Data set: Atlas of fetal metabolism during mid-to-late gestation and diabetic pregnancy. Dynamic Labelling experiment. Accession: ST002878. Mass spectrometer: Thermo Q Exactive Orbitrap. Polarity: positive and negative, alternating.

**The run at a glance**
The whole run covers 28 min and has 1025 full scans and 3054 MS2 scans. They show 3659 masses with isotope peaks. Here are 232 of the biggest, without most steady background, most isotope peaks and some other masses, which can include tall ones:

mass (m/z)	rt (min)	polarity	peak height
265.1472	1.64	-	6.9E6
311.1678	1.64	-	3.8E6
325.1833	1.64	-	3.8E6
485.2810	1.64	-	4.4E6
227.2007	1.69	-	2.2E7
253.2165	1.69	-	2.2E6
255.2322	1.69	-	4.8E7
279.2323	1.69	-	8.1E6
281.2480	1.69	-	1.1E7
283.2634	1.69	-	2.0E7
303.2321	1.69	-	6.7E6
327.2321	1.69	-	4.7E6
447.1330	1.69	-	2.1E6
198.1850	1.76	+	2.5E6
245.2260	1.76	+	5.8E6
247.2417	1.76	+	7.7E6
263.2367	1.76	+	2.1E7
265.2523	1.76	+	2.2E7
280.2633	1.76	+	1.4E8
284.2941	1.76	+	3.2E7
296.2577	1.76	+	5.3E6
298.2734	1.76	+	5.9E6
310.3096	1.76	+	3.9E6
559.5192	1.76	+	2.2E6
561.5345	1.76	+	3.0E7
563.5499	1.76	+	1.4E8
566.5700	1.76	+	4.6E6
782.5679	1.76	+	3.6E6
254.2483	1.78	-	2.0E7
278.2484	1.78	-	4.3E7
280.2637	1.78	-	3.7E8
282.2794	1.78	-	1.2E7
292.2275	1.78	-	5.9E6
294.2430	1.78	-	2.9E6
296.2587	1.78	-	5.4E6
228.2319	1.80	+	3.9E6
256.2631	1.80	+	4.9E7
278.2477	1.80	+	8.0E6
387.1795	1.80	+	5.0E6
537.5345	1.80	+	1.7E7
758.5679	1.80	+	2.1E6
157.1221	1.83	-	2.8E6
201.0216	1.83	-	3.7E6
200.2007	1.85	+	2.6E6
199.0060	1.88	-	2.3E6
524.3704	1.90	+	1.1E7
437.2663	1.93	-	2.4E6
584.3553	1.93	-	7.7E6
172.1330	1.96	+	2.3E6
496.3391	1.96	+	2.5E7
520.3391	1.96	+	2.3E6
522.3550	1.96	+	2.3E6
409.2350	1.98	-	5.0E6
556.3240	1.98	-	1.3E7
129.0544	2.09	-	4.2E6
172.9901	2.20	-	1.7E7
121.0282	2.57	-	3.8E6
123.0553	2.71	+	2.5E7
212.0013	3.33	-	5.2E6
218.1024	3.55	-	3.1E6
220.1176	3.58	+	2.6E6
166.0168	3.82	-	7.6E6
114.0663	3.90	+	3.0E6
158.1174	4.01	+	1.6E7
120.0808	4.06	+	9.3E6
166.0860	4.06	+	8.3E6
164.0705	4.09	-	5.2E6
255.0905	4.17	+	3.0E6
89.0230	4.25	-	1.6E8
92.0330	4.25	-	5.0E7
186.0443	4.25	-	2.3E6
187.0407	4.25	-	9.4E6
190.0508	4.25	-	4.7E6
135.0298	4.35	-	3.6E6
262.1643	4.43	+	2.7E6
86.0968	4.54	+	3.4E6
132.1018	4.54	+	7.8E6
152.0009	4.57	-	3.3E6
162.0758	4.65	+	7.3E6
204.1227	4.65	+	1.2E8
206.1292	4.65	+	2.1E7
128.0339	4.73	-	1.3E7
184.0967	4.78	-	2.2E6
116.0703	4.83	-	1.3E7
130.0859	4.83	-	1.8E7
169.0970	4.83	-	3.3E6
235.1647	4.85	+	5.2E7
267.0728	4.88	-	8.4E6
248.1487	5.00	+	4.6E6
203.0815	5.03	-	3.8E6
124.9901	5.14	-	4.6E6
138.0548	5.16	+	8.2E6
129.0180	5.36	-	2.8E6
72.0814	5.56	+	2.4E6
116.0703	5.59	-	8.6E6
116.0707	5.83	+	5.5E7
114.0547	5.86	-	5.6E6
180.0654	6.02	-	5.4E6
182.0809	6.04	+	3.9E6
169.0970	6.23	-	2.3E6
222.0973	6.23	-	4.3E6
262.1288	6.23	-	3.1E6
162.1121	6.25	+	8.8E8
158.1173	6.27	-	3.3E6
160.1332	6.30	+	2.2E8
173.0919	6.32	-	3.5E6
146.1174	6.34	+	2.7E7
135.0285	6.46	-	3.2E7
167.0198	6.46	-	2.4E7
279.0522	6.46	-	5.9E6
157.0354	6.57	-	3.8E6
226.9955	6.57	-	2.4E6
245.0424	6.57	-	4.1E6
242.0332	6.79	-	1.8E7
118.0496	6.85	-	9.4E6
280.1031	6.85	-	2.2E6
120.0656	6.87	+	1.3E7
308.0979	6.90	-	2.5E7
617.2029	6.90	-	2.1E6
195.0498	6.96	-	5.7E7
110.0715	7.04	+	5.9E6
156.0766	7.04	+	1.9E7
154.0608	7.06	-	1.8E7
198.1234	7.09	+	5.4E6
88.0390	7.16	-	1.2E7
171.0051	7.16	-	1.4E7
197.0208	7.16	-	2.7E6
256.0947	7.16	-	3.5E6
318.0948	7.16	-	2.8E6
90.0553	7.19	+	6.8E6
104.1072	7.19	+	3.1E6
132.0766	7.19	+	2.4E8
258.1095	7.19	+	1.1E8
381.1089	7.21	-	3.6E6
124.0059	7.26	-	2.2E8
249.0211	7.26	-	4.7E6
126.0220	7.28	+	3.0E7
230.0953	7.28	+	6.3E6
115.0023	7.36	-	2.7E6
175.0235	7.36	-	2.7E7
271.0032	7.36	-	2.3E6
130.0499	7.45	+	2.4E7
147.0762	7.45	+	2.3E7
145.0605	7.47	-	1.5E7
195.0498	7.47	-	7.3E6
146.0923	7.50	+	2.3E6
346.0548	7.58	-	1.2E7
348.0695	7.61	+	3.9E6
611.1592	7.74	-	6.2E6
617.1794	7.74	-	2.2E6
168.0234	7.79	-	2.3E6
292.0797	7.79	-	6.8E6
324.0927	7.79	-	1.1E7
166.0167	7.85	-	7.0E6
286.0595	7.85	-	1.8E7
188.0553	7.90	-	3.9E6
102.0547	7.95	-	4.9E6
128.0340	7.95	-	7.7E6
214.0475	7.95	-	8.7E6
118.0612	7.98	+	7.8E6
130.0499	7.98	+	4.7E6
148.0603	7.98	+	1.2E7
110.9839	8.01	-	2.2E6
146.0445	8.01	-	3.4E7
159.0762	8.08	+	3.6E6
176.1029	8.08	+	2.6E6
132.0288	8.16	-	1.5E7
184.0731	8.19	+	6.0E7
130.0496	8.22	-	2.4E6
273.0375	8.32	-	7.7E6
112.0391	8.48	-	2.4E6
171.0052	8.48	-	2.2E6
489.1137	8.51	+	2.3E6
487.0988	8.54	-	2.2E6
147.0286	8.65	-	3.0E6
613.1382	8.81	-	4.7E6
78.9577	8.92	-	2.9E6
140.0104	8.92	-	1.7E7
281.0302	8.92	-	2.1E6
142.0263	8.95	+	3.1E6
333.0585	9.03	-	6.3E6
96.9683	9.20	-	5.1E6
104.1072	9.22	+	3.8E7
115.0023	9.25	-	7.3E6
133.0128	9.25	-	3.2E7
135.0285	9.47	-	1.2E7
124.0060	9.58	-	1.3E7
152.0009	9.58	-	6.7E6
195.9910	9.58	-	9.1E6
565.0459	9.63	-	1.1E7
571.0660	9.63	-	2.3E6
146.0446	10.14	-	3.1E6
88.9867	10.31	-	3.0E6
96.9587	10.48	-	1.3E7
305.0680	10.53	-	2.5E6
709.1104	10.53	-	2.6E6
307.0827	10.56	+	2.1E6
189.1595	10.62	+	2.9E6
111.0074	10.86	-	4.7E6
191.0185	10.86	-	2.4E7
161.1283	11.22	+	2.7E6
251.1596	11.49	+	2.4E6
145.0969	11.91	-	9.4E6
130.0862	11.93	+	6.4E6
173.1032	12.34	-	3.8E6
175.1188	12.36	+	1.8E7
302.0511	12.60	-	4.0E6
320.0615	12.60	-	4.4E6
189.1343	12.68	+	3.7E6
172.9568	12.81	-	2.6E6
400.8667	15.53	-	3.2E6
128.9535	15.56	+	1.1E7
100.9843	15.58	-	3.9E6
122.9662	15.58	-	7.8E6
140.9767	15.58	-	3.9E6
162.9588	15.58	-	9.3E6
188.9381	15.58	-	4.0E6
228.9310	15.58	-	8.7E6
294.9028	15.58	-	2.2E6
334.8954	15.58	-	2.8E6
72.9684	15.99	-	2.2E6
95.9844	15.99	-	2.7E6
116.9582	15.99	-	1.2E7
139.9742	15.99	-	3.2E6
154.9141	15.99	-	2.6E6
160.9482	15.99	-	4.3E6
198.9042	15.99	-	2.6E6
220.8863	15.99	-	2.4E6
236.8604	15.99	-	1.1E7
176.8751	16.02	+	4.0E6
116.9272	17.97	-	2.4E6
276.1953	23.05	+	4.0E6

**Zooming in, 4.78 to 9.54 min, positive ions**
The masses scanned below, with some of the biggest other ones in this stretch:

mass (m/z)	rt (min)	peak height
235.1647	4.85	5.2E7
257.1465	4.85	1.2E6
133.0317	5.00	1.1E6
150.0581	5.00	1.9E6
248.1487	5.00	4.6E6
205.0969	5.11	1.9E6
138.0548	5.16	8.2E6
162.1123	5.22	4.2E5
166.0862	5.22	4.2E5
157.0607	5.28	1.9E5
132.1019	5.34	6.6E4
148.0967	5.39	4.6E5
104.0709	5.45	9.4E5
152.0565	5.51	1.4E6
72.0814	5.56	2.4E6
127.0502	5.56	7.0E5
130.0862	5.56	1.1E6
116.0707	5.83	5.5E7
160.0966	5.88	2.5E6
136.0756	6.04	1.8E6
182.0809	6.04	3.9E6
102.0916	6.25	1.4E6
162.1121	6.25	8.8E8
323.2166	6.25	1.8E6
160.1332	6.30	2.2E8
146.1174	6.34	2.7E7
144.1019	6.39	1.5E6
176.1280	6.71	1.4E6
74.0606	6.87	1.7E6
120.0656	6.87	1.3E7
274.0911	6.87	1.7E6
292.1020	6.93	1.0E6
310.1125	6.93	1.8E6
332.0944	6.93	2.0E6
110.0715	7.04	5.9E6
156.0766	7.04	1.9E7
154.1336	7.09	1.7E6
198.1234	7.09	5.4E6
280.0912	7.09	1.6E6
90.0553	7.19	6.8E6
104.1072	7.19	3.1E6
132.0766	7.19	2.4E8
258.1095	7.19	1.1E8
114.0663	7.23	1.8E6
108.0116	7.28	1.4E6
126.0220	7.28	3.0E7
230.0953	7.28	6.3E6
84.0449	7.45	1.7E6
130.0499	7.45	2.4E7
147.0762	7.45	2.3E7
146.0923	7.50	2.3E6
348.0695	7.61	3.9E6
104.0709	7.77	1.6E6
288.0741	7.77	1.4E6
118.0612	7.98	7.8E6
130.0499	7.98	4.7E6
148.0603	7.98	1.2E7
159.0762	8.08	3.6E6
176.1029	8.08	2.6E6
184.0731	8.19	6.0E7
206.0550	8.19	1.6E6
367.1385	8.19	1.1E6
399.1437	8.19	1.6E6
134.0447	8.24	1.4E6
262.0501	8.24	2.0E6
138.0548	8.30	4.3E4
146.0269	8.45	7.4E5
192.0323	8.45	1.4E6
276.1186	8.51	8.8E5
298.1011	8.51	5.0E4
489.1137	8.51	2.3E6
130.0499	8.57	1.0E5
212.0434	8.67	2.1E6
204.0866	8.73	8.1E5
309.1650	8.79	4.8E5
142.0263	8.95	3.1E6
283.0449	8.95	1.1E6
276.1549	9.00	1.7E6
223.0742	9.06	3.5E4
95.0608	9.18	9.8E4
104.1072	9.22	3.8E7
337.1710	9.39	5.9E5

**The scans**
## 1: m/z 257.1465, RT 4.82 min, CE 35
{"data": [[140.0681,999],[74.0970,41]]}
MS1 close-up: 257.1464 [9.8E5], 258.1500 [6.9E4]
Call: The ion is C10H22N2NaO4+. (p = 0.96). Class: Carboxylic acids and derivatives.
Assigned peaks: m/z 74.0970 C4H12N+ | m/z 140.0681 C5H11NNaO2+

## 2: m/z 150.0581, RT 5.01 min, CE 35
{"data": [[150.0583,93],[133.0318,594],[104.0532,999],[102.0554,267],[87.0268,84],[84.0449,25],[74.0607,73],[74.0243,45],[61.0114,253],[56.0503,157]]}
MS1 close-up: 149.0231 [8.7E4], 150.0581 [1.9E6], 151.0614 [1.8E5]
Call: Level 2: Methionine | C5H11NO2S | [M+H]+ | CSCCC(N)C(=O)O.
Assigned peaks: m/z 56.0503 C3H6N+ | m/z 61.0114 C2H5S+ | m/z 74.0243 C2H4NO2+ | m/z 74.0607 C3H8NO+ | m/z 84.0449 C4H6NO+ | m/z 87.0268 C4H7S+ | m/z 102.0554 C4H8NO2+ | m/z 104.0532 C4H10NS+ | m/z 133.0318 C5H9O2S+ | m/z 150.0583 C5H12NO2S+ precursor

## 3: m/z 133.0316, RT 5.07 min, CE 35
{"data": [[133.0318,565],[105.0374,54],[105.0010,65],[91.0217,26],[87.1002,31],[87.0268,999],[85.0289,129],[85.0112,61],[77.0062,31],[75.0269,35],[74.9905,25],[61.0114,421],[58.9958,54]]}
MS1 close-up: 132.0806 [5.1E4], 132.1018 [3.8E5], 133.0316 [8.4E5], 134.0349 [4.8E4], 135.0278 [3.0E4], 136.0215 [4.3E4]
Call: Comes out with scan 2, and the two masses fit one molecule, C5H11NO2S, as [M+H]+ there and [M+H-NH3]+ here. That would make the ion C5H9O2S+.
Assigned peaks: m/z 58.9958 C2H3S+ | m/z 61.0114 C2H5S+ | m/z 85.0112 C4H5S+ | m/z 85.0289 C4H5O2+ | m/z 87.0268 C4H7S+ | m/z 105.0010 C3H5O2S+ | m/z 105.0374 C4H9OS+ | m/z 133.0318 C5H9O2S+ precursor

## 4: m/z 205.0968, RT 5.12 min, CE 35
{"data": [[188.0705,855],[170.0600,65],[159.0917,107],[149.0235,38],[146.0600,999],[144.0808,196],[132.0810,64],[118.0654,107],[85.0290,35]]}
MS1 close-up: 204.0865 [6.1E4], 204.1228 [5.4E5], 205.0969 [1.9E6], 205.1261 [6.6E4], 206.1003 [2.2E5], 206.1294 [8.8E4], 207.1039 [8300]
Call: C11H12N2O2, seen as [M+H]+. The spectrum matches Tryptophan, NC(Cc1c[nH]c2ccccc12)C(=O)O (MSI level 2). Alternative with the same formula: O=C(O)CNCc1c[nH]c2ccccc12.
Assigned peaks: m/z 118.0654 C8H8N+ | m/z 132.0810 C9H10N+ | m/z 144.0808 C10H10N+ | m/z 146.0600 C9H8NO+ | m/z 159.0917 C10H11N2+ | m/z 170.0600 C11H8NO+ | m/z 188.0705 C11H10NO2+

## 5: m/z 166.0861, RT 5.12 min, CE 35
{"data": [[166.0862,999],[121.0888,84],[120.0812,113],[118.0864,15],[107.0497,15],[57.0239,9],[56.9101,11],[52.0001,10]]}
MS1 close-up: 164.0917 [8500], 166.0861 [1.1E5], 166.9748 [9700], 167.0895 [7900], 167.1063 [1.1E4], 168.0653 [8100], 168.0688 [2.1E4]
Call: C9H12NO2+; most likely C9H11NO2 as [M+H]+. No structure assigned. (p = 0.95).
Ranked candidates for C9H11NO2 [M+H]+: Phenylalanine, NC(Cc1ccccc1)C(=O)O, p=18% | none of these, p=82%
Assigned peaks: m/z 107.0497 C7H7O+ | m/z 120.0812 C8H10N+ | m/z 121.0888 C8H11N+• | m/z 166.0862 C9H12NO2+ precursor

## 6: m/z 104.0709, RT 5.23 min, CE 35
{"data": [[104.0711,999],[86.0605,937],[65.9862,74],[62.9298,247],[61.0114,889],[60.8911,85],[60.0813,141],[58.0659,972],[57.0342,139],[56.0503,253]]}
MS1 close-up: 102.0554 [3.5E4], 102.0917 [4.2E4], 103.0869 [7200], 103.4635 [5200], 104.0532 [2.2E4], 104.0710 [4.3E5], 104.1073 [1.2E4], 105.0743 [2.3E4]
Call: C4H10NO2+; most likely C4H9NO2 as [M+H]+. No structure assigned. (p = 0.96).
Ranked candidates for C4H9NO2 [M+H]+: 3-aminoisobutanoic acid, CC(CN)C(=O)O, p=29% | none of these, p=71%
Assigned peaks: m/z 56.0503 C3H6N+ | m/z 57.0342 C3H5O+ | m/z 58.0659 C3H8N+ | m/z 60.0813 C3H10N+ | m/z 86.0605 C4H8NO+ | m/z 104.0711 C4H10NO2+ precursor

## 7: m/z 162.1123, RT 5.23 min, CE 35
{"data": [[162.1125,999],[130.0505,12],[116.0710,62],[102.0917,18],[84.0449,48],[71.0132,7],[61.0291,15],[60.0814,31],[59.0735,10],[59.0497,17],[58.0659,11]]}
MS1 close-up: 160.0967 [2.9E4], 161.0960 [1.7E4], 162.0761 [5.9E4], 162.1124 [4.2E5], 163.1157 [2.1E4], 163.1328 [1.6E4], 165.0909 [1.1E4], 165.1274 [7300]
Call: The ion is C7H16NO3+. (p = 1.00).
Assigned peaks: m/z 58.0659 C3H8N+ | m/z 59.0497 C3H7O+ | m/z 60.0814 C3H10N+ | m/z 61.0291 C2H5O2+ | m/z 71.0132 C3H3O2+ | m/z 84.0449 C4H6NO+ | m/z 102.0917 C5H12NO+ | m/z 116.0710 C5H10NO2+ | m/z 162.1125 C7H16NO3+ precursor

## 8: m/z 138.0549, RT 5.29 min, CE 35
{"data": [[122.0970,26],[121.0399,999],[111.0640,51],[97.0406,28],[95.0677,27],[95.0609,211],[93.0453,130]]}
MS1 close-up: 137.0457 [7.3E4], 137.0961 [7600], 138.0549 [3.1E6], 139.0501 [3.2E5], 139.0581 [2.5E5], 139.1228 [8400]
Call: Best ion formula, uncertain: C7H8NO2+. This scan alone may not settle the call. Some main peaks are unassigned, so the spectrum may be mixed.

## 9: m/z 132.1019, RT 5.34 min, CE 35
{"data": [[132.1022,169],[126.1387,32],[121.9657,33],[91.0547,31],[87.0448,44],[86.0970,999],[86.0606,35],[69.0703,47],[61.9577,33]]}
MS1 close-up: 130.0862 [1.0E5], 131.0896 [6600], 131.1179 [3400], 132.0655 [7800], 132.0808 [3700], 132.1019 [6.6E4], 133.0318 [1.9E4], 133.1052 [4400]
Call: Tentatively Isoleucine, CCC(C)C(N)C(=O)O or a related isomer (C6H13NO2, [M+H]+). (p = 0.52).
Assigned peaks: m/z 69.0703 C5H9+ | m/z 86.0970 C5H12N+ | m/z 87.0448 C4H7O2+ | m/z 132.1022 C6H14NO2+ precursor

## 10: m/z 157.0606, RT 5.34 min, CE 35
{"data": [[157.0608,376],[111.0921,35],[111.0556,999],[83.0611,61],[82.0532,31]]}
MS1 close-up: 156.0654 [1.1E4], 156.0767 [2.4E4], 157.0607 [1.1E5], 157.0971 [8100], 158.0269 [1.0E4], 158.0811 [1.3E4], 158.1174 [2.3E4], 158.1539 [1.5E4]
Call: C6H9N2O3+; most likely C6H8N2O3 as [M+H]+. No structure assigned. (p = 0.99).
Ranked candidates for C6H8N2O3 [M+H]+: O=C(O)C(O)Cc1c[nH]cn1, p=35% | 2-(5-hydroxy-3-methylimidazol-4-yl)acetic acid, Cn1cnc(O)c1CC(=O)O, p=4% | 2-hydroxy-2-(3-methylimidazol-4-yl)acetic acid, Cn1cncc1C(O)C(=O)O, p=4% | none of these, p=57%
Assigned peaks: m/z 83.0611 C4H7N2+ | m/z 111.0556 C5H7N2O+ | m/z 157.0608 C6H9N2O3+ precursor

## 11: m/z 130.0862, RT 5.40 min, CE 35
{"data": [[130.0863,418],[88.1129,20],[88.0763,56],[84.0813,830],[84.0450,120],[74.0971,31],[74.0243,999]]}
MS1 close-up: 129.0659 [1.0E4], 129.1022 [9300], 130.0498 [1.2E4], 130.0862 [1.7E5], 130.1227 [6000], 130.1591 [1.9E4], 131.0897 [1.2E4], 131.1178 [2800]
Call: The ion is C6H12NO2+. (p = 1.00).
Assigned peaks: m/z 74.0243 C2H4NO2+ | m/z 84.0450 C4H6NO+ | m/z 84.0813 C5H10N+ | m/z 88.0763 C4H10NO+ | m/z 130.0863 C6H12NO2+ precursor

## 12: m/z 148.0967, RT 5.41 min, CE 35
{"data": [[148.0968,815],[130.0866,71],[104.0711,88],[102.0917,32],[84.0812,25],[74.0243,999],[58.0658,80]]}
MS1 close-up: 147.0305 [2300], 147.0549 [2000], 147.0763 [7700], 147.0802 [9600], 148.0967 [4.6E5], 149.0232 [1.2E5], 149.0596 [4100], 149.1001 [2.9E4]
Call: Level 3: C6H13NO3 | [M+H]+ | Hydroxyisoleucine or isomer | CC(O)C(C)C(N)C(=O)O.
Assigned peaks: m/z 58.0658 C3H8N+ | m/z 74.0243 C2H4NO2+ | m/z 84.0812 C5H10N+ | m/z 102.0917 C5H12NO+ | m/z 130.0866 C6H12NO2+ | m/z 148.0968 C6H14NO3+ precursor

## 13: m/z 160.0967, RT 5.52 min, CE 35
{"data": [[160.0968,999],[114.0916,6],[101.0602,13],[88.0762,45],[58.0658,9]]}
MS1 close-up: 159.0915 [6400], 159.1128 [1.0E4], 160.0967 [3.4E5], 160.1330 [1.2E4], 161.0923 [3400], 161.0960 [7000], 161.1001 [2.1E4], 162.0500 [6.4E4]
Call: The ion is C7H14NO3+. (p = 0.98).
Assigned peaks: m/z 58.0658 C3H8N+ | m/z 88.0762 C4H10NO+ | m/z 101.0602 C5H9O2+ | m/z 114.0916 C6H12NO+ | m/z 160.0968 C7H14NO3+ precursor

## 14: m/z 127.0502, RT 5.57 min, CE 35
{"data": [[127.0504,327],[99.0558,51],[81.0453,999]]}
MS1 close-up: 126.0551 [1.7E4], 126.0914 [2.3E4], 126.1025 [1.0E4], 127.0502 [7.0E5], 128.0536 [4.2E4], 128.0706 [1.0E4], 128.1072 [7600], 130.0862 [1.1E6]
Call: The ion is C5H7N2O2+. (p = 0.99).
Ranked candidates for C5H6N2O2 [M+H]+: 1-Imidazoleacetic acid, O=C(O)Cn1ccnc1, p=11% | 4-imidazoleacetic acid, O=C(O)Cc1cnc[nH]1, p=11% | none of these, p=78%
Assigned peaks: m/z 81.0453 C4H5N2+ | m/z 99.0558 C4H7N2O+ | m/z 127.0504 C5H7N2O2+ precursor

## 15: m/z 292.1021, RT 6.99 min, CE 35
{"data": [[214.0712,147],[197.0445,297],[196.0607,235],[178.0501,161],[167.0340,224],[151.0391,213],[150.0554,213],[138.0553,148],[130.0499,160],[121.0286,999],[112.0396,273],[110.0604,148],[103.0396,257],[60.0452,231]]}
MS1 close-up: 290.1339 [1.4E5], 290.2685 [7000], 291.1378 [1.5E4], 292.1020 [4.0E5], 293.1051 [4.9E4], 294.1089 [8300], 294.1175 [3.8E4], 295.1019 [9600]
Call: C11H18NO8+; most likely C11H17NO8 as [M+H]+. No structure assigned. (p = 0.94).
Ranked candidates: N-acetylneuraminate, CC(=O)NC1C(O)CC(O)(C(=O)O)OC1C(O)C(O)CO as [M+H-H2O]+, p=13% | 5-N-Acetyl-2-deoxy-2,3-didehydro-neuraminic acid, CC(=O)NC1C(O)C=C(C(=O)O)OC1C(O)C(O)CO as [M+H]+, p=12% | CC(=O)NC1C2CC(O)(OC1C(O)C(O)CO)C(=O)O2 as [M+H]+, p=6% | CC(=O)NC1C(O)CC2(OC2=O)OC1C(O)C(O)CO as [M+H]+, p=5% | CC(=O)NC1C(O)CC2(O)OC1C(C(O)CO)OC2=O as [M+H]+, p=4% | none of these, p=60%
Assigned peaks: m/z 60.0452 C2H6NO+ | m/z 103.0396 C4H7O3+ | m/z 110.0604 C6H8NO+ | m/z 112.0396 C5H6NO2+ | m/z 121.0286 C7H5O2+ | m/z 130.0499 C5H8NO3+ | m/z 138.0553 C7H8NO2+ | m/z 150.0554 C8H8NO2+ | m/z 151.0391 C8H7O3+ | m/z 167.0340 C8H7O4+ | m/z 178.0501 C9H8NO3+ | m/z 196.0607 C9H10NO4+ | m/z 197.0445 C9H9O5+ | m/z 214.0712 C9H12NO5+

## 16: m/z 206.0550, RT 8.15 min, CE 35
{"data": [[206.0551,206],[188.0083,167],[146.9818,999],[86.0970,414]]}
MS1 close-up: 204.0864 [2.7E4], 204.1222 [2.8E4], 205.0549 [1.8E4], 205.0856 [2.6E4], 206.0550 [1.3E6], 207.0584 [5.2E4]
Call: [M+Na]+ of C5H14NO4P, probably Phosphocholine, C[N+](C)(C)CCOP(=O)([O-])O. (p = 0.88).
Ranked candidates for C5H14NO4P [M+Na]+: Phosphocholine, C[N+](C)(C)CCOP(=O)([O-])O, p=88% | none of these, p=12%
Assigned peaks: m/z 86.0970 C5H12N+ | m/z 146.9818 C2H5NaO4P+ | m/z 206.0551 C5H14NNaO4P+ precursor

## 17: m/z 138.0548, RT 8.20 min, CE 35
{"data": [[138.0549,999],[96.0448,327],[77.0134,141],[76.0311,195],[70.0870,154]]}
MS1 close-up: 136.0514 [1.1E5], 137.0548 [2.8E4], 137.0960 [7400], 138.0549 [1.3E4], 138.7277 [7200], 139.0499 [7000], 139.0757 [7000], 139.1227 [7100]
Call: The ion is C7H8NO2+. (p = 0.95).
Assigned peaks: m/z 76.0311 C6H4+• | m/z 96.0448 C5H6NO+ | m/z 138.0549 C7H8NO2+ precursor

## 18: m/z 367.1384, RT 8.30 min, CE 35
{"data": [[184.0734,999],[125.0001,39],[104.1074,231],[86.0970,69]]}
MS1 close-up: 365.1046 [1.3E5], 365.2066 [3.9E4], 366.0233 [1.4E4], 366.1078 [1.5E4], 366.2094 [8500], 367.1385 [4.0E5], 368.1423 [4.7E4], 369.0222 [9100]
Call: Appears at about the same time as scan 16, and together they fit one molecule, C5H14NO4P, as [M+Na]+ there and [2M+H]+ here. The ion is then C10H29N2O8P2+.
Assigned peaks: m/z 86.0970 C5H12N+ | m/z 104.1074 C5H14NO+ | m/z 184.0734 C5H15NO4P+

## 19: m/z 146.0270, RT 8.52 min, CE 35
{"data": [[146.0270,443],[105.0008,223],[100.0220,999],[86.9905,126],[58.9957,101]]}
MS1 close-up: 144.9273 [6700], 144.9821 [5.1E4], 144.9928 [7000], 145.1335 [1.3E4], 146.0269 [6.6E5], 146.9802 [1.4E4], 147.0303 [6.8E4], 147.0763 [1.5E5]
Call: The ion is C5H8NO2S+. May be an in-source fragment. (p = 1.00).
Assigned peaks: m/z 58.9957 C2H3S+ | m/z 86.9905 C3H3OS+ | m/z 100.0220 C4H6NS+ | m/z 105.0008 C3H5O2S+ | m/z 146.0270 C5H8NO2S+ precursor

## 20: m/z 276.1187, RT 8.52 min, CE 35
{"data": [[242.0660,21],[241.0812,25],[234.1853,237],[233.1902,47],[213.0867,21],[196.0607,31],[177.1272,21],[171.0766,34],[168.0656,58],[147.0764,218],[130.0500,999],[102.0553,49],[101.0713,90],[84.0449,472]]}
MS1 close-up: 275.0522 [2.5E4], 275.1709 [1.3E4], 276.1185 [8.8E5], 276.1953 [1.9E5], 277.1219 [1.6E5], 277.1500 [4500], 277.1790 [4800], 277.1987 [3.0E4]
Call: The ion is C10H18N3O6+. (p = 1.00).
Assigned peaks: m/z 84.0449 C4H6NO+ | m/z 101.0713 C4H9N2O+ | m/z 102.0553 C4H8NO2+ | m/z 130.0500 C5H8NO3+ | m/z 147.0764 C5H11N2O3+ | m/z 168.0656 C8H10NO3+

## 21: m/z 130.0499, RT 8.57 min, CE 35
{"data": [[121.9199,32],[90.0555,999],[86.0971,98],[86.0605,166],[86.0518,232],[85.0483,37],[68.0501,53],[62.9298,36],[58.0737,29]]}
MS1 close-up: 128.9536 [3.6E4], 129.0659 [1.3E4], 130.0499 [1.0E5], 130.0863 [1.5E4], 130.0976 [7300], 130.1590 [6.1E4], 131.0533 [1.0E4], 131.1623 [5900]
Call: The ion is C5H8NO3+. May be an in-source fragment. (p = 0.93).
Assigned peaks: m/z 68.0501 C4H6N+ | m/z 86.0605 C4H8NO+

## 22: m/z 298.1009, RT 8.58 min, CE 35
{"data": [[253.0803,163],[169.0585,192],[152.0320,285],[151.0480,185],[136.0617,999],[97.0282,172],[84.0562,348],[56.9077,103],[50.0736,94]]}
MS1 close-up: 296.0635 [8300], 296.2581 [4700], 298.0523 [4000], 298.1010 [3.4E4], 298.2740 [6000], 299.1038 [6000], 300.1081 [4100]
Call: Likely gamma-Glutamylglutamine, NC(=O)CCC(NC(=O)CCC(N)C(=O)O)C(=O)O or a close isomer (C10H17N3O6, [M+Na]+). (p = 0.88).
Ranked candidates for C10H17N3O6 [M+Na]+: gamma-Glutamylglutamine, NC(=O)CCC(NC(=O)CCC(N)C(=O)O)C(=O)O, p=30% | GEQ dipeptide, NC(CCC(=O)NC(=O)CCC(N)C(=O)O)C(=O)O, p=8% | none of these, p=62%
Assigned peaks: m/z 84.0562 C3H6N3+ | m/z 97.0282 C5H5O2+ | m/z 151.0480 C5H8N2NaO2+ | m/z 152.0320 C5H7NNaO3+ | m/z 169.0585 C5H10N2NaO3+ | m/z 253.0803 C9H14N2NaO5+

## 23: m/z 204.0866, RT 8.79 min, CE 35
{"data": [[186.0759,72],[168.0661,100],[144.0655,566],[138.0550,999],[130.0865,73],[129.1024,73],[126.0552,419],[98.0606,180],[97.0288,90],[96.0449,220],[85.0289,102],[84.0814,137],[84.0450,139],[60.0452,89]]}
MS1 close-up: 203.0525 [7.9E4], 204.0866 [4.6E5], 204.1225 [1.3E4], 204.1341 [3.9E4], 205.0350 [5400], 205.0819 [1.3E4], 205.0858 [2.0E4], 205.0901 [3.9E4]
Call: N-acetylglucosamine, C8H15NO6, [M+H-H2O]+, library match (level 2). SMILES N(=C(C)O)C1C(O)OC(CO)C(O)C1O The spectrum does not separate it from N-Acetyl-D-Mannosamine (CC(=O)NC(C=O)C(O)C(O)C(O)CO).
Assigned peaks: m/z 60.0452 C2H6NO+ | m/z 84.0450 C4H6NO+ | m/z 96.0449 C5H6NO+ | m/z 97.0288 C5H5O2+ | m/z 98.0606 C5H8NO+ | m/z 126.0552 C6H8NO2+ | m/z 138.0550 C7H8NO2+ | m/z 144.0655 C6H10NO3+ | m/z 168.0661 C8H10NO3+ | m/z 186.0759 C8H12NO4+

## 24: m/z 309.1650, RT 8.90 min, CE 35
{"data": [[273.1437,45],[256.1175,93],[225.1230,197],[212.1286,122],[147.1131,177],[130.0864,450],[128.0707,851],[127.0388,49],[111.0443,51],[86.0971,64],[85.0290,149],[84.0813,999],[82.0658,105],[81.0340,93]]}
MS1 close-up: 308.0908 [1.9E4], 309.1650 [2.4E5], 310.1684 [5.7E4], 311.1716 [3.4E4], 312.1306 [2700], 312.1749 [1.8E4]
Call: Formula C12H24N2O7, ion [M+H]+. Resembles fructosyl-lysine (NC(CCCCNCC(=O)C(O)C(O)C(O)CO)C(=O)O) but not peak for peak; possibly an isomer.
Assigned peaks: m/z 81.0340 C5H5O+ | m/z 82.0658 C5H8N+ | m/z 84.0813 C5H10N+ | m/z 85.0290 C4H5O2+ | m/z 86.0971 C5H12N+ | m/z 111.0443 C6H7O2+ | m/z 127.0388 C6H7O3+ | m/z 128.0707 C6H10NO2+ | m/z 130.0864 C6H12NO2+ | m/z 147.1131 C6H15N2O2+ | m/z 212.1286 C11H18NO3+ | m/z 225.1230 C11H17N2O3+ | m/z 273.1437 C12H21N2O5+

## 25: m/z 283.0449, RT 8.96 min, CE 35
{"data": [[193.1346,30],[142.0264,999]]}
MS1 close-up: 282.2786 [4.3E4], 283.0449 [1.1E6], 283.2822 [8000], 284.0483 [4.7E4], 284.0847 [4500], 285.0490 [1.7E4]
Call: The ion is C4H17N2O8P2+. (p = 0.93).
Assigned peaks: m/z 142.0264 C2H9NO4P+

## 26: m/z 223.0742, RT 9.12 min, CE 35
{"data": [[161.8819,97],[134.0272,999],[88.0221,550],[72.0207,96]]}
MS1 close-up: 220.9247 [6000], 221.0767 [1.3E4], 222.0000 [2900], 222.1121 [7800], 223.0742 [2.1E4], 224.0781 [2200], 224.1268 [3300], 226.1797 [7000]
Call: Tentatively Cystathionine, NC(CCSCC(N)C(=O)O)C(=O)O (C7H14N2O4S, [M+H]+). (p = 0.68).
Ranked candidates for C7H14N2O4S [M+H]+: Cystathionine, NC(CCSCC(N)C(=O)O)C(=O)O, p=68% | CC(SCC(N)C(=O)O)C(N)C(=O)O, p=5% | none of these, p=27%
Assigned peaks: m/z 88.0221 C3H6NS+ | m/z 134.0272 C4H8NO2S+

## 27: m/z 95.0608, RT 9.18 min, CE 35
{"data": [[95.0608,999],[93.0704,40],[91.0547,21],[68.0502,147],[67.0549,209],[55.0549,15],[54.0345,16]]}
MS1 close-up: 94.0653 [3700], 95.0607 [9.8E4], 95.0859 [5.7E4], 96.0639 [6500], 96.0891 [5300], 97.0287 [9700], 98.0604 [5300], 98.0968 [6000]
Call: C5H7N2+; most likely C5H6N2 as [M+H]+. No structure assigned.

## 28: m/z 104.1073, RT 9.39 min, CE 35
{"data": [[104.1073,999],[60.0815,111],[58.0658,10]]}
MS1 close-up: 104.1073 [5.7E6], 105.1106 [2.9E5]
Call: Best ion formula, uncertain: C5H14NO+. (p = 0.70).
Assigned peaks: m/z 58.0658 C3H8N+ | m/z 60.0815 C3H10N+ | m/z 104.1073 C5H14NO+ precursor

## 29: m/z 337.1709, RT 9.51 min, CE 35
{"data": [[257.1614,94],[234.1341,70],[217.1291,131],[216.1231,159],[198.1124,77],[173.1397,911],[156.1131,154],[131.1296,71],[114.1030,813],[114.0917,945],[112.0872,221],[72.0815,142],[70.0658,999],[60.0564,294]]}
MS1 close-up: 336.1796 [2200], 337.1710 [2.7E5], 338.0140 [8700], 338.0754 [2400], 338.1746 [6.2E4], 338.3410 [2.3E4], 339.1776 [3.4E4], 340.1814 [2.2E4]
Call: Best ion formula, uncertain: C12H25N4O7+. (p = 0.64).
Assigned peaks: m/z 70.0658 C4H8N+ | m/z 72.0815 C4H10N+ | m/z 112.0872 C5H10N3+ | m/z 114.0917 C6H12NO+ | m/z 114.1030 C5H12N3+ | m/z 131.1296 C5H15N4+ | m/z 156.1131 C7H14N3O+ | m/z 173.1397 C7H17N4O+ | m/z 198.1124 C10H16NO3+ | m/z 216.1231 C10H18NO4+ | m/z 217.1291 C8H17N4O3+ | m/z 234.1341 C10H20NO5+ | m/z 257.1614 C11H21N4O3+

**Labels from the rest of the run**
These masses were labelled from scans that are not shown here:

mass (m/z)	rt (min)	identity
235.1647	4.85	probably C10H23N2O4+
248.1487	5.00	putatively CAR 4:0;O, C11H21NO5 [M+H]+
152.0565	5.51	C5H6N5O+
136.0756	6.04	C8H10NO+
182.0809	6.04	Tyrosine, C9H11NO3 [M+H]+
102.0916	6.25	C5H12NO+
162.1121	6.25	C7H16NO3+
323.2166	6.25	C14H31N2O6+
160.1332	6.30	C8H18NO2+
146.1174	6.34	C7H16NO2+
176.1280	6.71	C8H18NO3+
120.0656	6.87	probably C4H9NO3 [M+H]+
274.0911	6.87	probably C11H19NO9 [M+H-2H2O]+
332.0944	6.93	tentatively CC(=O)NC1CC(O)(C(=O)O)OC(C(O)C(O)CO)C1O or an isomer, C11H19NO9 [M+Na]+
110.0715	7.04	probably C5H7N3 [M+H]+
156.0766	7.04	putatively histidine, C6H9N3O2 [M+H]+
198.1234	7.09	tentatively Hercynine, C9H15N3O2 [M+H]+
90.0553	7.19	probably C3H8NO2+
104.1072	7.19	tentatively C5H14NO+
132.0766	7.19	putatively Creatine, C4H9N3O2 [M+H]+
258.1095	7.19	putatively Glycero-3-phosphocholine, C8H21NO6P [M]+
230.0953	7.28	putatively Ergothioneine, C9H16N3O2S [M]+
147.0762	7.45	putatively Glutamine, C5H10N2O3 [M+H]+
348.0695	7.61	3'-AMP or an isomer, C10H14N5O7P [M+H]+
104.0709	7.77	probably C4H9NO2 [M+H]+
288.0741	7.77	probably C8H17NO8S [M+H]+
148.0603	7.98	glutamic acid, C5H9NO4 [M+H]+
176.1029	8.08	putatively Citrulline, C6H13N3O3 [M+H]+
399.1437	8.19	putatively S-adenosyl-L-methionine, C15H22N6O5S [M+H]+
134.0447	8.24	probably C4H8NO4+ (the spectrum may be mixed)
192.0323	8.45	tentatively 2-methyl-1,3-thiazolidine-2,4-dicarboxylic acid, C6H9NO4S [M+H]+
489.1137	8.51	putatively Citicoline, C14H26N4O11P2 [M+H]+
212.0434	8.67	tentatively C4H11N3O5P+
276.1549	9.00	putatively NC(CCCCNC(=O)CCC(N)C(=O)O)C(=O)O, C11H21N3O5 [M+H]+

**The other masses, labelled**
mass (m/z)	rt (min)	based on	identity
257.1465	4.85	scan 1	C10H22N2NaO4+
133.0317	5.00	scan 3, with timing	probably [M+H-NH3]+ of the molecule that gives 150.0581 (putatively Methionine)
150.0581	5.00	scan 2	putatively Methionine, C5H11NO2S [M+H]+
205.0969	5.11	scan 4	putatively Tryptophan or an isomer, C11H12N2O2 [M+H]+
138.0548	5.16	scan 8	tentatively C7H8NO2+ (the spectrum may be mixed)
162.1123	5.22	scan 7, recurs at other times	C7H16NO3+ (perhaps background, or a peak's tail)
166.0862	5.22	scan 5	probably C9H11NO2 [M+H]+
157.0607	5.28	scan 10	probably C6H8N2O3 [M+H]+
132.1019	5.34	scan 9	tentatively Isoleucine or an isomer, C6H13NO2 [M+H]+
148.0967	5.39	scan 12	tentatively Hydroxyisoleucine or an isomer, C6H13NO3 [M+H]+
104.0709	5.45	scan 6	probably C4H9NO2 [M+H]+
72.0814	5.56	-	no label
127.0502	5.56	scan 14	C5H7N2O2+
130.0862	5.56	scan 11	C6H12NO2+
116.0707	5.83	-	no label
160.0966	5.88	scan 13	C7H14NO3+
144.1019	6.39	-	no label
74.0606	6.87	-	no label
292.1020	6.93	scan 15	probably C11H17NO8 [M+H]+
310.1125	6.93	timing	probably [M+H]+ of the molecule that gives 332.0944 (tentatively CC(=O)NC1CC(O)(C(=O)O)OC(C(O)C(O)CO)C1O or an isomer)
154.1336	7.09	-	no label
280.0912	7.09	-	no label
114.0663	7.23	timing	probably [M+H-H2O]+ of the molecule that gives 132.0766 (putatively Creatine)
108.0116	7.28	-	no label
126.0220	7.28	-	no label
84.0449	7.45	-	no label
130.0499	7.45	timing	probably [M+H-NH3]+ of the molecule that gives 147.0762 (putatively Glutamine)
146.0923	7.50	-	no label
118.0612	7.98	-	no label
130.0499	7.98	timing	probably [M+H-H2O]+ of the molecule that gives 148.0603 (glutamic acid)
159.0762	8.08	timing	probably [M+H-NH3]+ of the molecule that gives 176.1029 (putatively Citrulline)
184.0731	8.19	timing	probably [M+H]+ of the molecule that gives 206.0550 (likely Phosphocholine)
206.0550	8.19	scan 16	likely Phosphocholine, C5H14NO4P [M+Na]+
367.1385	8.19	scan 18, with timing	probably [2M+H]+ of the molecule that gives 206.0550 (likely Phosphocholine)
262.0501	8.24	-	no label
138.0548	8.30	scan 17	C7H8NO2+
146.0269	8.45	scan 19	C5H8NO2S+
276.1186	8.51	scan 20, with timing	probably [M+H]+ of the molecule that gives 298.1011 (likely gamma-Glutamylglutamine or an isomer)
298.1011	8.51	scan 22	likely gamma-Glutamylglutamine or an isomer, C10H17N3O6 [M+Na]+
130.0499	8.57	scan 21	probably C5H8NO3+
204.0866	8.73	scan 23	putatively N-acetylglucosamine or an isomer, C8H15NO6 [M+H-H2O]+
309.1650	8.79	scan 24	tentatively fructosyl-lysine or an isomer, C12H24N2O7 [M+H]+
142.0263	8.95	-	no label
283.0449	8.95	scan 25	C4H17N2O8P2+
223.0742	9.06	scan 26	tentatively Cystathionine, C7H14N2O4S [M+H]+
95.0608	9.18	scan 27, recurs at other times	probably C5H6N2 [M+H]+ (perhaps background, or a peak's tail)
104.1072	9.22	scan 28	tentatively C5H14NO+
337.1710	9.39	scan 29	tentatively C12H25N4O7+

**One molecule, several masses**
- At 5.00 min, 2 masses probably come from one molecule, putatively Methionine (C5H11NO2S): 150.0581 [M+H]+ and 133.0317 [M+H-NH3]+.
- At 6.93 min, 2 masses probably come from one molecule, tentatively CC(=O)NC1CC(O)(C(=O)O)OC(C(O)C(O)CO)C1O or an isomer (C11H19NO9): 332.0944 [M+Na]+ and 310.1125 [M+H]+.
- At 7.19 min, 2 masses probably come from one molecule, putatively Creatine (C4H9N3O2): 132.0766 [M+H]+ and 114.0663 [M+H-H2O]+.
- At 7.45 min, 2 masses probably come from one molecule, putatively Glutamine (C5H10N2O3): 147.0762 [M+H]+ and 130.0499 [M+H-NH3]+.
- At 7.98 min, 2 masses probably come from one molecule, glutamic acid (C5H9NO4): 148.0603 [M+H]+ and 130.0499 [M+H-H2O]+.
- At 8.08 min, 2 masses probably come from one molecule, putatively Citrulline (C6H13N3O3): 176.1029 [M+H]+ and 159.0762 [M+H-NH3]+.
- At 8.19 min, 3 masses probably come from one molecule, likely Phosphocholine (C5H14NO4P): 206.0550 [M+Na]+, 184.0731 [M+H]+ and 367.1385 [2M+H]+.
- At 8.51 min, 2 masses probably come from one molecule, likely gamma-Glutamylglutamine or an isomer (C10H17N3O6): 298.1011 [M+Na]+ and 276.1186 [M+H]+.